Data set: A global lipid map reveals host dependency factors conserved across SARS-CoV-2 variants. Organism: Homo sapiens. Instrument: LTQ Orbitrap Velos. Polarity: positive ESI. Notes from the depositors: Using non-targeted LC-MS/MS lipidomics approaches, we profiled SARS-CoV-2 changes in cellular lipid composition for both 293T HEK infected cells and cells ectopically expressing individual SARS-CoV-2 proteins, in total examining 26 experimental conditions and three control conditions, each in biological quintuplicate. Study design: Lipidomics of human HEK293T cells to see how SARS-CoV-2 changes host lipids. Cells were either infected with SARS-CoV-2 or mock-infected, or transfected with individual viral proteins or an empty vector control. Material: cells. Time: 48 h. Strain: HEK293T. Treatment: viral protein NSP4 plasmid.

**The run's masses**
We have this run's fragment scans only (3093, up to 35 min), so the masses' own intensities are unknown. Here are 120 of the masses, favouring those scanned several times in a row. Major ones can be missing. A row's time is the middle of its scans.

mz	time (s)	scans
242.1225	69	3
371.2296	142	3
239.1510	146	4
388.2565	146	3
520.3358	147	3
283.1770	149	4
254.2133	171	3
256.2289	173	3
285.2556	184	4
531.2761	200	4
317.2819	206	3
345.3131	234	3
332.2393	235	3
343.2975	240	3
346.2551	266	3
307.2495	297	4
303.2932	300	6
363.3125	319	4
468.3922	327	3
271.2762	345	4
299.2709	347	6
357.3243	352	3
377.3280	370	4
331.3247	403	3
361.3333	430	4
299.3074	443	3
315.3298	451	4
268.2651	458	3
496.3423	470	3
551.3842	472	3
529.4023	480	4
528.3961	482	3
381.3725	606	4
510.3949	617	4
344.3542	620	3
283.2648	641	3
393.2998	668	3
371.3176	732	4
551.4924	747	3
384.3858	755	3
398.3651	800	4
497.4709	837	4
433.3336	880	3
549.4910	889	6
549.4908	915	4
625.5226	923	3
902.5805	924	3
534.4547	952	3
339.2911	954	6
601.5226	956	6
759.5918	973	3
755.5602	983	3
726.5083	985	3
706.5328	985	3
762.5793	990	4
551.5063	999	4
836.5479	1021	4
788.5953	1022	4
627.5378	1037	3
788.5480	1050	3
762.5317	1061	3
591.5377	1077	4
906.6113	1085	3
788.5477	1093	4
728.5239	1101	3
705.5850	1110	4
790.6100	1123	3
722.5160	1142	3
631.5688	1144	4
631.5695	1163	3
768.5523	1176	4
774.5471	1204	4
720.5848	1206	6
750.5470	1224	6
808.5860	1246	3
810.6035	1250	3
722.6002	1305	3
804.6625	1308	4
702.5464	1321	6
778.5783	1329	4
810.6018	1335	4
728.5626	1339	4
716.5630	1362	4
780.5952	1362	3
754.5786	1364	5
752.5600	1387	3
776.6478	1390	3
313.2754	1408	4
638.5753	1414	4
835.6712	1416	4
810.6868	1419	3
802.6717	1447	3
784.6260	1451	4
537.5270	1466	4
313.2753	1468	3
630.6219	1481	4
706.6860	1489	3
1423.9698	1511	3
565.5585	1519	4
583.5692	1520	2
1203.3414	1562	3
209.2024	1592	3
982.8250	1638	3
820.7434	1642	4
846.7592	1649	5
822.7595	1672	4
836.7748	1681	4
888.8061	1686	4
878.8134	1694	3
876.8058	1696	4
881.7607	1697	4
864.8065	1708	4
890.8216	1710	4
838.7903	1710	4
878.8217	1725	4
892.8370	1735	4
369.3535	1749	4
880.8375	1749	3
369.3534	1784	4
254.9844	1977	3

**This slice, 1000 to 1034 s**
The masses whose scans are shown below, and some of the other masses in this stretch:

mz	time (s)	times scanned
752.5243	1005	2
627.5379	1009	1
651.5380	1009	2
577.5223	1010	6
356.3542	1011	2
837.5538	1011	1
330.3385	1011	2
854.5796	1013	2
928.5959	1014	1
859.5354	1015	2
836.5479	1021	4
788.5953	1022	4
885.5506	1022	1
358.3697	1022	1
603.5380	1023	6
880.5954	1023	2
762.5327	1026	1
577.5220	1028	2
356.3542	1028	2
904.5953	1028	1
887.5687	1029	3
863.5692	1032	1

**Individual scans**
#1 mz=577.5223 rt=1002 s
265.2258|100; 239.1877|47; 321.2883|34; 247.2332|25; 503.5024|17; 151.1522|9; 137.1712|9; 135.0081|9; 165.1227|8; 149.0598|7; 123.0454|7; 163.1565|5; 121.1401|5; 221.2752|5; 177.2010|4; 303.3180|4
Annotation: Best ion formula, uncertain: C37H69O4+. This scan alone may not settle the call. Some main peaks are unassigned, so the spectrum may be mixed.

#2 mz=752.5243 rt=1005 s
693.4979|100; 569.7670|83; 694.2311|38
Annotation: Composition C40H76NNaO8P+; not identified further. This scan alone may not settle the call. Some main peaks are unassigned, so the spectrum may be mixed.

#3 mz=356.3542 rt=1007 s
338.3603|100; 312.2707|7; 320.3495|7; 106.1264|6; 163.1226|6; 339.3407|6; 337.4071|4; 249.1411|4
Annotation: Composition C22H46NO2+; not identified further. Some main peaks are unassigned, so the spectrum may be mixed.

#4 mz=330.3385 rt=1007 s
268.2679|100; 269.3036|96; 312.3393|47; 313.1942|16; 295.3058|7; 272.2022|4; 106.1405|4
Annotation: Best ion formula, uncertain: C20H44NO2+. Some main peaks are unassigned, so the spectrum may be mixed.

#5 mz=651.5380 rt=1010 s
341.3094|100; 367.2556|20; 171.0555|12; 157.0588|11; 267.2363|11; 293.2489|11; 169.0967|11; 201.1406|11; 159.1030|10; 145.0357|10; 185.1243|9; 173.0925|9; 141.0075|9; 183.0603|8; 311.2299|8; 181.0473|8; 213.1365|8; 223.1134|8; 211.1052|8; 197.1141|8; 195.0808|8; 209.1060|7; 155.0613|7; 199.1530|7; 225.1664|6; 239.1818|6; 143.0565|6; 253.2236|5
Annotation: Best ion formula, uncertain: C43H71O4+. This scan alone may not settle the call. Some main peaks are unassigned, so the spectrum may be mixed.

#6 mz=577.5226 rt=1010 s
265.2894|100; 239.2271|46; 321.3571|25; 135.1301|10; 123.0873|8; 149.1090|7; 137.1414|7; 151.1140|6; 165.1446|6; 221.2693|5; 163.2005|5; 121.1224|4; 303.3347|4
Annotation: Best ion formula, uncertain: C37H69O4+. This scan alone may not settle the call.

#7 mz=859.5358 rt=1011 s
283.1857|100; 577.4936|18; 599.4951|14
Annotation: Best ion formula, uncertain: C43H81NaO13P+. This scan alone may not settle the call.

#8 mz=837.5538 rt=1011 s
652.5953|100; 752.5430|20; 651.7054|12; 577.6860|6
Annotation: Likely the lipid PI 34:1 (C43H81O13P, [M+H]+). This ion alone may not settle the call. (p = 0.74)

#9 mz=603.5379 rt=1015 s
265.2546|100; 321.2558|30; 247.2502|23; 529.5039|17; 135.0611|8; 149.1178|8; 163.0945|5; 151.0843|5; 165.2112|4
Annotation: Best ion formula, uncertain: C39H71O4+. (p = 0.84).
Fragment ions:
149.1178 C7H17O3+
265.2546 C18H33O+

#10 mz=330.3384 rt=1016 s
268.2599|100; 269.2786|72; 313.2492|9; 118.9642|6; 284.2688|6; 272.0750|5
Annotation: Best ion formula, uncertain: C20H44NO2+. Some main peaks are unassigned, so the spectrum may be mixed.

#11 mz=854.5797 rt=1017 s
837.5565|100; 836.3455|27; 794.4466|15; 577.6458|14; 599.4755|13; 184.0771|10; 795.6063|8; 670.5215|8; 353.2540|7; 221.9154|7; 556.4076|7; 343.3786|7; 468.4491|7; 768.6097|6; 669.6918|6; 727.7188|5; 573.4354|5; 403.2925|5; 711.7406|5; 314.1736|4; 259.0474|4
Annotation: Comes out with scan 8, and together they fit one molecule, C43H81O13P, as [M+H]+ there and [M+NH4]+ here. The ion is then C43H85NO13P+.
Fragment ions:
184.0771 C12H10NO+
259.0474 C10H11O8+
314.1736 C12H29NO6P+
556.4076 C27H58NO10+
670.5215 C38H73NO6P+
837.5565 C43H82O13P+ (NH3 lost)

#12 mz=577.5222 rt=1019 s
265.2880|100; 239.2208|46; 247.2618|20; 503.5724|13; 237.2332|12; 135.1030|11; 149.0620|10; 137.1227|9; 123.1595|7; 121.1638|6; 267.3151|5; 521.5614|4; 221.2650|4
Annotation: Best ion formula, uncertain: C37H69O4+. This scan alone may not settle the call.

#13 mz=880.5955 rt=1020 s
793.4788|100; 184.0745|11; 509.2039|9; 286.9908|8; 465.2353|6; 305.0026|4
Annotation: Best ion formula, uncertain: C45H87NO13P+. This scan alone may not settle the call.

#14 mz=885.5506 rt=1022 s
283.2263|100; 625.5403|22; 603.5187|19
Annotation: Likely the lipid PI 36:2 (C45H83O13P, [M+Na]+). This scan alone may not settle the call. (p = 0.72).
Fragment ions:
283.2263 C15H32NaO3+
603.5187 C42H67O2+
625.5403 C36H74NaO6+

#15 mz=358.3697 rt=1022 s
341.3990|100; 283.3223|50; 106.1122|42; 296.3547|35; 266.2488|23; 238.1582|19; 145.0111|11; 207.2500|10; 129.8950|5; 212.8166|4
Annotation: Best ion formula, uncertain: C22H48NO2+.

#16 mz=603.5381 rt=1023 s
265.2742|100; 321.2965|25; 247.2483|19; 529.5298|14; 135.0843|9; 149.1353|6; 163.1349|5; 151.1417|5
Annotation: Best ion formula, uncertain: C39H71O4+. Some main peaks are unassigned, so the spectrum may be mixed.

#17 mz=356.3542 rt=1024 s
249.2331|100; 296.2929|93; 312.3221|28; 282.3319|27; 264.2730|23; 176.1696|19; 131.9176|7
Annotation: Composition C22H46NO2+; not identified further. Some main peaks are unassigned, so the spectrum may be mixed.

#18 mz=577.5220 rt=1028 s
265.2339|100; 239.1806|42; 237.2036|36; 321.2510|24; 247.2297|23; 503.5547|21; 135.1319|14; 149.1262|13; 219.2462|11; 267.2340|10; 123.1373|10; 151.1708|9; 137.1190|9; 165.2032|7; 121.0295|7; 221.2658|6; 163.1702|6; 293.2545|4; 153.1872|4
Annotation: Composition C37H69O4+; not identified further. This scan alone may not settle the call. Some main peaks are unassigned, so the spectrum may be mixed.

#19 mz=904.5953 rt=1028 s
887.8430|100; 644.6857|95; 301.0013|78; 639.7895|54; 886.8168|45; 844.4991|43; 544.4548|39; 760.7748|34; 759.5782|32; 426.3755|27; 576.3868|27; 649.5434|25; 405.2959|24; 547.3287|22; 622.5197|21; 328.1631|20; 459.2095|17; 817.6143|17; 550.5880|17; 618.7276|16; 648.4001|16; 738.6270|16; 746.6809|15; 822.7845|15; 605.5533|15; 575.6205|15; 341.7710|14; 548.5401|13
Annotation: Best ion formula, uncertain: C47H87NO13P+. Some main peaks are unassigned, so the spectrum may be mixed.

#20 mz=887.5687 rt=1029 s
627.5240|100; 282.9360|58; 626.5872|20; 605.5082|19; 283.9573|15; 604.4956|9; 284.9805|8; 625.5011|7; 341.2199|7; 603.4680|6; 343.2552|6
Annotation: Likely the lipid PI 38:4 (C47H83O13P, [M+H]+). This scan alone may not settle the call. (p = 0.71).
Fragment ions:
283.9573 C6H5O11P+•
284.9805 C10H6O8P+
341.2199 C15H33O8+
605.5082 C38H70O3P+
627.5240 C37H71O7+

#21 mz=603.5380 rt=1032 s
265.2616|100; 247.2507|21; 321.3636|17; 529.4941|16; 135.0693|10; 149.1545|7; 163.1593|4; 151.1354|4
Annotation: Best ion formula, uncertain: C39H71O4+. Some main peaks are unassigned, so the spectrum may be mixed.

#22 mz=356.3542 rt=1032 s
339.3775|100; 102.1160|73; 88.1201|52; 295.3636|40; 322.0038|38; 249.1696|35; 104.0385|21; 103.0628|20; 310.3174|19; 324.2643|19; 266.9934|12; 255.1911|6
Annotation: Best ion formula, uncertain: C22H46NO2+. Some main peaks are unassigned, so the spectrum may be mixed.

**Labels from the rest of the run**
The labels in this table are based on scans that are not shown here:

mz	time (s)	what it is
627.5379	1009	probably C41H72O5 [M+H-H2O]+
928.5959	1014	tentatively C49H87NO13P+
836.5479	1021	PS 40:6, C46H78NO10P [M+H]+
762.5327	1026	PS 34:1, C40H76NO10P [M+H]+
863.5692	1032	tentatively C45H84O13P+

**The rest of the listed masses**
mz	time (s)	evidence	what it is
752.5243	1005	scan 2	probably C40H76NNaO8P+ (the spectrum may be mixed)
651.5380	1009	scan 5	tentatively C43H71O4+ (the spectrum may be mixed)
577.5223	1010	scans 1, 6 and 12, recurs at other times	tentatively C37H69O4+ (the spectrum may be mixed) (perhaps background, or a peak's tail)
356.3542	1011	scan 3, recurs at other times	probably C22H46NO2+ (the spectrum may be mixed) (perhaps background, or a peak's tail)
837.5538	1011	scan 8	likely PI 34:1, C43H81O13P [M+H]+
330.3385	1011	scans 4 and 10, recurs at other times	tentatively C20H44NO2+ (the spectrum may be mixed) (perhaps background, or a peak's tail)
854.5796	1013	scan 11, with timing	probably [M+NH4]+ of the molecule that gives 837.5538 (likely PI 34:1)
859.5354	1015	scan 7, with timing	probably [M+Na]+ of the molecule that gives 837.5538 (likely PI 34:1)
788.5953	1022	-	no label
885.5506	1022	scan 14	likely PI 36:2, C45H83O13P [M+Na]+
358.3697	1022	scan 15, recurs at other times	tentatively C22H48NO2+ (perhaps background, or a peak's tail)
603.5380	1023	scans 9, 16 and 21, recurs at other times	tentatively C39H71O4+ (perhaps background, or a peak's tail)
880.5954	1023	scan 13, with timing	probably [M+NH4]+ of the molecule that gives 885.5506 (likely PI 36:2)
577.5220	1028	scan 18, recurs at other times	probably C37H69O4+ (the spectrum may be mixed) (perhaps background, or a peak's tail)
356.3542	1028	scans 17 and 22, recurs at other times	probably C22H46NO2+ (the spectrum may be mixed) (perhaps background, or a peak's tail)
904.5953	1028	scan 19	tentatively C47H87NO13P+ (the spectrum may be mixed)
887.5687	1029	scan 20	likely PI 38:4, C47H83O13P [M+H]+

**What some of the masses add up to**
- At 1011 s, 3 masses probably come from one molecule, likely PI 34:1 (C43H81O13P): 837.5538 [M+H]+, 859.5354 [M+Na]+ and 854.5796 [M+NH4]+.
- At 1022 s, 2 masses probably come from one molecule, likely PI 36:2 (C45H83O13P): 885.5506 [M+Na]+ and 880.5954 [M+NH4]+.